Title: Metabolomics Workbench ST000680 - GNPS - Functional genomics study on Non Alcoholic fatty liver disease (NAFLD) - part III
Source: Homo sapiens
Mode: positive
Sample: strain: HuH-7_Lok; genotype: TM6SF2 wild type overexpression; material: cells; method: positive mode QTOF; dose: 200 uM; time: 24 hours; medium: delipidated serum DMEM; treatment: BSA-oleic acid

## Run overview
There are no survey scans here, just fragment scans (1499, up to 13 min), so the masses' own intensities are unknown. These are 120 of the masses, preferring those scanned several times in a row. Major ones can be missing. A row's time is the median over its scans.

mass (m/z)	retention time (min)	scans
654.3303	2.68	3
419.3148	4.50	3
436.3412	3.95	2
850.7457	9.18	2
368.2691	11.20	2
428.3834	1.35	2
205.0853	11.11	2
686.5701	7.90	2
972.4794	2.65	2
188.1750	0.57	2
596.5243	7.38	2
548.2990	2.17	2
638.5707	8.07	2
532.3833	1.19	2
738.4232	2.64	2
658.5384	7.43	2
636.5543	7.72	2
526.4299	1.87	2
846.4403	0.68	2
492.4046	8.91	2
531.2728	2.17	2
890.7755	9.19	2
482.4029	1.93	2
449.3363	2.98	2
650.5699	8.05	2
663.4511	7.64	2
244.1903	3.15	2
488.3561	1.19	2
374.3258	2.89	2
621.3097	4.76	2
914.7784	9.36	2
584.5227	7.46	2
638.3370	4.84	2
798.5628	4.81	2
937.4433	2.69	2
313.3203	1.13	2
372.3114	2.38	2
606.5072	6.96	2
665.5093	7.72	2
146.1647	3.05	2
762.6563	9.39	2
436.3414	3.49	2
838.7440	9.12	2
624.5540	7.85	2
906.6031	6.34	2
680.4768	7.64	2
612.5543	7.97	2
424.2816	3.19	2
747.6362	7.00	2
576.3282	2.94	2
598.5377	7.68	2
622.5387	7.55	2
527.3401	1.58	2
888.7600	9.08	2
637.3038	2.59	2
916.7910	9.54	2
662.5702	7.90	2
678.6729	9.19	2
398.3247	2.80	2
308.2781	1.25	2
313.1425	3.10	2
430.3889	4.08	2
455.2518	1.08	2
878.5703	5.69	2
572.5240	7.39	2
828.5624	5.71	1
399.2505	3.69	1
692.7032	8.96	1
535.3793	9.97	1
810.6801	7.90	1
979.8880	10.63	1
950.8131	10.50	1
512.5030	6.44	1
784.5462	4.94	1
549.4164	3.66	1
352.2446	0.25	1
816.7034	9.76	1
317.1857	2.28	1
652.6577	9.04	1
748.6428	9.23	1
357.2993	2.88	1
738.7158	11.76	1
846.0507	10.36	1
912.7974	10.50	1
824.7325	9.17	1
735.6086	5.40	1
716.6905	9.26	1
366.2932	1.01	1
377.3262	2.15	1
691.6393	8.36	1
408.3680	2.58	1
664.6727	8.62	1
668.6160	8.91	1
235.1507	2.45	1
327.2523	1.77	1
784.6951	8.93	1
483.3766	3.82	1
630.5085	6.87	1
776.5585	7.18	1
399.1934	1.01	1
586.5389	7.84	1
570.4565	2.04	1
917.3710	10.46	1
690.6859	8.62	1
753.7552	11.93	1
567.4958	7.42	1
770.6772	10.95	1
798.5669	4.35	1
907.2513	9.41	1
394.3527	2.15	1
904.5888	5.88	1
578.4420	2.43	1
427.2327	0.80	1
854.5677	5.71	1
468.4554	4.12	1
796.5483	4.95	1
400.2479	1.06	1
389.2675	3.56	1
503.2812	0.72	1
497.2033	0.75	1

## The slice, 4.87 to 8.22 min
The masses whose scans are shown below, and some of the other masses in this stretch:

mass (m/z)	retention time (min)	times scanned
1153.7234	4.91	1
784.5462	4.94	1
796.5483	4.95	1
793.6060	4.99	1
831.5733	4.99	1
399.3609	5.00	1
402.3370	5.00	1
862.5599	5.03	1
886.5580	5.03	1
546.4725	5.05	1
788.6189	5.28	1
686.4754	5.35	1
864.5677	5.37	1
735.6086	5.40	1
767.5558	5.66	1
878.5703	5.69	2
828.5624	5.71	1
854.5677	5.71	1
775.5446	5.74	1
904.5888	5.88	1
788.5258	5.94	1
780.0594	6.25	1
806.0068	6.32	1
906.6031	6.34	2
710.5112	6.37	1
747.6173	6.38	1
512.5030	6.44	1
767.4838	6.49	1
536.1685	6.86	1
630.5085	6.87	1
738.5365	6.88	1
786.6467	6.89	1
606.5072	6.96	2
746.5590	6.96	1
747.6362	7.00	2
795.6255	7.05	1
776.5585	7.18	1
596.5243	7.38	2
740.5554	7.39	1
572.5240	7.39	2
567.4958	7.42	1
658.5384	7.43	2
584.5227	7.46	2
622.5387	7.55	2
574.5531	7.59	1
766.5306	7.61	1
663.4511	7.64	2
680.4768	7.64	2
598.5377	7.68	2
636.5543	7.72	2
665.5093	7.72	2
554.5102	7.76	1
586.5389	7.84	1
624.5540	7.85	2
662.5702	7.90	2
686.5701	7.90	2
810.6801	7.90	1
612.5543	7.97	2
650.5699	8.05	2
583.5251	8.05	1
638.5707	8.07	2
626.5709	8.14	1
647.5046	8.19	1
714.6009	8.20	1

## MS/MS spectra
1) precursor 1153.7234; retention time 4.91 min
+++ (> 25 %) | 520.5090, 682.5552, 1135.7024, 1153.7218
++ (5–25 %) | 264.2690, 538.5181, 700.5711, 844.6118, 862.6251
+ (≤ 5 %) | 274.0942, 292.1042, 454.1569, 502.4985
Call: Tentatively GM3 d18:1/16:0, CCCCCCCCCCCCCC=CC(O)C(COC1OC(CO)C(OC2OC(CO)C(O)C(OC3(C(=O)O)CC(O)C(NC(C)=O)C(C(O)C(O)CO)O3)C2O)C(O)C1O)NC(=O)CCCCCCCCCCCCCCC or a related isomer (C57H104N2O21, [M+H]+). Estimated probability 0.52.

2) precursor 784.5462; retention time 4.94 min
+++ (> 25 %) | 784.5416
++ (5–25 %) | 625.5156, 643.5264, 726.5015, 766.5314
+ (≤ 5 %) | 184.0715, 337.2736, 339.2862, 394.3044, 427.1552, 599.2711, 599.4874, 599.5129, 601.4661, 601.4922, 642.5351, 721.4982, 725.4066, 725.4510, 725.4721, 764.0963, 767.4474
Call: Ion formula probably C43H79NO9P+. Estimated probability 0.87.

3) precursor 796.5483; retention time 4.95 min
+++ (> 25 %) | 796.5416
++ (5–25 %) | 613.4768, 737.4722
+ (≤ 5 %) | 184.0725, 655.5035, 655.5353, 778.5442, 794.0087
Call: Ion formula probably C42H80NNaO9P+. A better scan would help confirm this. Estimated probability 0.75.

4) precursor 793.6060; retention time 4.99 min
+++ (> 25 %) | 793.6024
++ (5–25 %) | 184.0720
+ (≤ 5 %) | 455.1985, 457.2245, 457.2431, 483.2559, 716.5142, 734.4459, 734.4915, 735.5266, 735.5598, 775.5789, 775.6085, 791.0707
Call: A weak lead: PC 34:1;O, C42H82NO9P, [M+NH4]+. Another ion of the same compound would help confirm this. Estimated probability 0.52.

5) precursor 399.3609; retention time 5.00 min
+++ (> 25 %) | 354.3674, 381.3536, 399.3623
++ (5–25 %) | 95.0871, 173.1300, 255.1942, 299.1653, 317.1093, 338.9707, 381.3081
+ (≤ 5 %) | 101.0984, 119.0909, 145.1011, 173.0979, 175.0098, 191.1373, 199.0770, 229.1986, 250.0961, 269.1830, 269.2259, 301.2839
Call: Ion formula probably C28H47O+.

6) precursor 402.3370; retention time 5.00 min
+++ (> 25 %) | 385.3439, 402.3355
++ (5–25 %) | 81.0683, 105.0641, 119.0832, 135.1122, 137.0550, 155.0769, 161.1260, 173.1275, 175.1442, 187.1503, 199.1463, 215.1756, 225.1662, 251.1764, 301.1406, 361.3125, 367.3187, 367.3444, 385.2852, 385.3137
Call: Ion formula probably C26H44NO2+. A better scan would help confirm this.

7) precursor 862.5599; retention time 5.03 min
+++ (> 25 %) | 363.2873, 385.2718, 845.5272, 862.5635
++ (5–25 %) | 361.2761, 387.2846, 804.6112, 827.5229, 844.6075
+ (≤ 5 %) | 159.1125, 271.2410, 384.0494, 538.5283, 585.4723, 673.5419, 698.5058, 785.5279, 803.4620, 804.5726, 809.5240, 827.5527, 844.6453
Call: Ion formula probably C48H81NO10P+.

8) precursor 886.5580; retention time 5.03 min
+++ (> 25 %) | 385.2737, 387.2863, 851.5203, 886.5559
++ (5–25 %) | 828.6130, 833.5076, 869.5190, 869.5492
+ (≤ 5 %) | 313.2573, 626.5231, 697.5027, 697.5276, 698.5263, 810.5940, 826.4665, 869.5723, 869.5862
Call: C50H81NO10P+; most likely C50H77O10P as [M+NH4]+. No structure assigned. A better scan would help confirm this. Estimated probability 0.91.

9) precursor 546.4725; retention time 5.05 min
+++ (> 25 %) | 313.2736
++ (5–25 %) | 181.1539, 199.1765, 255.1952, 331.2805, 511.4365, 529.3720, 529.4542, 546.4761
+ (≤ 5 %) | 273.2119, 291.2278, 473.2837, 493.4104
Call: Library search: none. Tentative formulas, best first: C31H64NO6+, score 0.30. Precursor loses H2O + NH3 to 511.4365.

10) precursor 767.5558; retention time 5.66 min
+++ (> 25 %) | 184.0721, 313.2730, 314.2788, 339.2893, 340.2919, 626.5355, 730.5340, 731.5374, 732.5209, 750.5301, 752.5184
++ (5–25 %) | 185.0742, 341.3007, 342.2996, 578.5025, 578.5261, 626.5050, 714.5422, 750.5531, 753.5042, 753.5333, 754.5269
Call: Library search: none. No formula scored well. Precursor loses NH3 to 750.5301, H2O + NH3 to 732.5209, 2 H2O to 731.5374, C2H8NO4P to 626.5355.

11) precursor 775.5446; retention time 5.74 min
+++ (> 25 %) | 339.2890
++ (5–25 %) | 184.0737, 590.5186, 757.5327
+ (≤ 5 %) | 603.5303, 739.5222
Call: Ion formula probably C42H80O10P+.

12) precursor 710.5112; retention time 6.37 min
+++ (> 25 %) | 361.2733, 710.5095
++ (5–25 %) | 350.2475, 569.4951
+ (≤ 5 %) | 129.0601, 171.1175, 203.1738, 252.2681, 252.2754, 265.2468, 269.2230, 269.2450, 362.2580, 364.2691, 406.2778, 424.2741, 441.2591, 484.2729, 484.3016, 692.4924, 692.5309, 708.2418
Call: Ion formula probably C40H73NO7P+.

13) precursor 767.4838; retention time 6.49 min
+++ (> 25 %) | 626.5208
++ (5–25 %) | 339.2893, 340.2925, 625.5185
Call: Ion formula probably C42H72O10P+.

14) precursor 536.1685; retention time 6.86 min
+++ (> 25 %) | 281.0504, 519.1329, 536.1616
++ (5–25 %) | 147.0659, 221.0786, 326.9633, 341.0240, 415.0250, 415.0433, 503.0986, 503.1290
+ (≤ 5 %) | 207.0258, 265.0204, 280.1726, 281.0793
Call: Reads as siloxane background ion. Estimated probability 0.95.

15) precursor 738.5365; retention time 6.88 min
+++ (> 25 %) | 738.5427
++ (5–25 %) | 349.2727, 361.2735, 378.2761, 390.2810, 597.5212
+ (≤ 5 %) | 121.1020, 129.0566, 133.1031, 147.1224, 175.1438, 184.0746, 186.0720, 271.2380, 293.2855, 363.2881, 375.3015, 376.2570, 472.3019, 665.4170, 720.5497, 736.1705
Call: Ion formula probably C42H77NO7P+. A better scan would help confirm this. Estimated probability 0.74.

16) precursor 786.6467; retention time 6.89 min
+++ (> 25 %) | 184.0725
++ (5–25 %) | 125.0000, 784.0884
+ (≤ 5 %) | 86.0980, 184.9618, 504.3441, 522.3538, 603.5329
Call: Ion formula probably C44H89N3O6P+. Another ion of the same compound would help confirm this. Estimated probability 0.56.

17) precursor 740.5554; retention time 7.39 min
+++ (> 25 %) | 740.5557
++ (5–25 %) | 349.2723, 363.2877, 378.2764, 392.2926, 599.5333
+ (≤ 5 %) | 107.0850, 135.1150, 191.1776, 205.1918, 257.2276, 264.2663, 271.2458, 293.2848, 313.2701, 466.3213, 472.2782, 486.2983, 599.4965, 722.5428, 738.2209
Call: Ion formula probably C42H79NO7P+.

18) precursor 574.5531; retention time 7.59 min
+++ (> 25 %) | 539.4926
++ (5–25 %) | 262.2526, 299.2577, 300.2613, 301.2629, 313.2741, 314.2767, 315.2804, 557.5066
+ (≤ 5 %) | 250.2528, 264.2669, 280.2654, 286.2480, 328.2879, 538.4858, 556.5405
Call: Ion formula probably C38H72NO2+. Some main peaks are unassigned, so the spectrum may be mixed.

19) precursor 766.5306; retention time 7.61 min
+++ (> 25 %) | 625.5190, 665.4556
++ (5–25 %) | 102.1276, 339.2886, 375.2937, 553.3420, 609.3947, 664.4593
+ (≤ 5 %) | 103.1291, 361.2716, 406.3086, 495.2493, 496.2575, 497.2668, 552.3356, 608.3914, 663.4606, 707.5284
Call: Ion formula probably C43H77NO8P+. Estimated probability 0.51.

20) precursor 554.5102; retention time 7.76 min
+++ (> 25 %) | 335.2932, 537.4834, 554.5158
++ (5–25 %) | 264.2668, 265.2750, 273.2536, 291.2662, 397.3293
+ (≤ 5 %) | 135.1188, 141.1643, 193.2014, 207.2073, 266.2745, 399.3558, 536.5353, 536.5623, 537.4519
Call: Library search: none. Tentative formulas, best first: C34H68NO4+, score 0.77. Top candidate: [M+NH4]+ of C34H64O4. Under C34H68NO4+: assigned ions: 537.4834 C34H65O4+, 397.3293 C24H45O4+, 291.2662 C20H35O+, 264.2668 C18H34N+. Precursor loses NH3 to 537.4834.

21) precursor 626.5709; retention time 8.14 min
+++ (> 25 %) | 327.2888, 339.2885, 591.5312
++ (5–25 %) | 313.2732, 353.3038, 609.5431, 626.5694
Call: Lipid: DG 17:0_18:1 (C38H72O5, [M+NH4]+).

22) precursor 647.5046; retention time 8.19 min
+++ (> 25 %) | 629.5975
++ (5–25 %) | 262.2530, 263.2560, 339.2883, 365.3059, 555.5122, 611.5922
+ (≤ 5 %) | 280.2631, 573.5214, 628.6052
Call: Comes out with scan 21, and the two masses fit one molecule, C38H72O5, as [M+NH4]+ there and [M+K]+ here. That would make the ion C38H72KO5+.

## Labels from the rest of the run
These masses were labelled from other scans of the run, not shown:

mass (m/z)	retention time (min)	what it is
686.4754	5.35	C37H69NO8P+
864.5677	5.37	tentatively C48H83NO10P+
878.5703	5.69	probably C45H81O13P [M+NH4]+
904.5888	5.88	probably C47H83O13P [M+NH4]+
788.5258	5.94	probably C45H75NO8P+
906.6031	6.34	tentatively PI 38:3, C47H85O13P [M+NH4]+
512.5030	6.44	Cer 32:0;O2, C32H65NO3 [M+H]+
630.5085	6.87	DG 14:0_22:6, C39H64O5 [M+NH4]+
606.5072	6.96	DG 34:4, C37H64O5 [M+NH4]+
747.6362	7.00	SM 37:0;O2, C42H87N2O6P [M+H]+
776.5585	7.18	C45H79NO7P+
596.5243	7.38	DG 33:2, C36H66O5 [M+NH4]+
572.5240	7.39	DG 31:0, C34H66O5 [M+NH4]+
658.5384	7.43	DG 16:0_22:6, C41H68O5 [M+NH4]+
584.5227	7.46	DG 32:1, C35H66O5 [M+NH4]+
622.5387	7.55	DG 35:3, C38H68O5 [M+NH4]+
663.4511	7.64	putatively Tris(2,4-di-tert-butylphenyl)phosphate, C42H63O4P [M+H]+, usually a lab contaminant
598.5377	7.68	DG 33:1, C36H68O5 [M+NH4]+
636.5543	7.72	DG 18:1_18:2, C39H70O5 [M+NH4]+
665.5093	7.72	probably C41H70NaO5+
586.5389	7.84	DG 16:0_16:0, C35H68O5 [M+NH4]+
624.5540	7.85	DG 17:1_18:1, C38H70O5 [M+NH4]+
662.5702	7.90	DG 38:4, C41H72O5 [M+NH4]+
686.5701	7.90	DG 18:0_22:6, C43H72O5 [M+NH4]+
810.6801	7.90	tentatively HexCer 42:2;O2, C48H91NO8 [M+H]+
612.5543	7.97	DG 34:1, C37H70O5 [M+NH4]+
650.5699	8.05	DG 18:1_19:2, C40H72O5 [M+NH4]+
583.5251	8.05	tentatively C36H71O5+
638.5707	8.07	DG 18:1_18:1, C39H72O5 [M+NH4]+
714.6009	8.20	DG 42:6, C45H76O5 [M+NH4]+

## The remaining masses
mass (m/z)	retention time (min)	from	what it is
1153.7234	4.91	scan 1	tentatively GM3 d18:1/16:0 or an isomer, C57H104N2O21 [M+H]+
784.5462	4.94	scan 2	tentatively C43H79NO9P+
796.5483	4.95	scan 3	tentatively C42H80NNaO9P+
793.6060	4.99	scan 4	tentatively PC 34:1;O, C42H82NO9P [M+NH4]+
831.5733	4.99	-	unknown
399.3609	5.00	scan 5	tentatively C28H47O+
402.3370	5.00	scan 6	tentatively C26H44NO2+
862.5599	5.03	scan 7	tentatively C48H81NO10P+
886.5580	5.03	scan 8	probably C50H77O10P [M+NH4]+
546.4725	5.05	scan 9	unknown
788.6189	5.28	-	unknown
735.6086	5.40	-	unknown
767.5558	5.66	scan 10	unknown
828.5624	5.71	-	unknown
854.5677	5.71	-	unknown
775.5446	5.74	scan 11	tentatively C42H80O10P+
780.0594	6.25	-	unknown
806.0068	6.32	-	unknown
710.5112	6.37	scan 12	tentatively C40H73NO7P+
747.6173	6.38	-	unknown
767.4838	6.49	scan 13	tentatively C42H72O10P+
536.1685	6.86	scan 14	probably a siloxane background ion
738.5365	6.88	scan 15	tentatively C42H77NO7P+
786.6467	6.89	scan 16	tentatively C44H89N3O6P+
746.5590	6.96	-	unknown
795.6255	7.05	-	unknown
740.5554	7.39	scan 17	tentatively C42H79NO7P+
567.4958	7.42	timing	probably [M+H]+ of the molecule that gives 584.5227 (DG 32:1)
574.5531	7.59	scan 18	tentatively C38H72NO2+ (the spectrum may be mixed)
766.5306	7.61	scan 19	tentatively C43H77NO8P+
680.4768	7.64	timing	probably [M+NH4]+ of the molecule that gives 663.4511 (putatively Tris(2,4-di-tert-butylphenyl)phosphate), usually a lab contaminant
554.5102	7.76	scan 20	unknown
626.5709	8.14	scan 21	DG 17:0_18:1, C38H72O5 [M+NH4]+
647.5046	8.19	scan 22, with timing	probably [M+K]+ of the molecule that gives 626.5709 (DG 17:0_18:1)

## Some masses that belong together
- At 7.46 min, 2 masses probably come from one molecule, DG 32:1 (C35H66O5): 584.5227 [M+NH4]+ and 567.4958 [M+H]+.
- At 7.64 min, 2 masses probably come from one molecule, putatively Tris(2,4-di-tert-butylphenyl)phosphate (C42H63O4P), usually a lab contaminant: 663.4511 [M+H]+ and 680.4768 [M+NH4]+.
- At 8.14 min, 2 masses probably come from one molecule, DG 17:0_18:1 (C38H72O5): 626.5709 [M+NH4]+ and 647.5046 [M+K]+.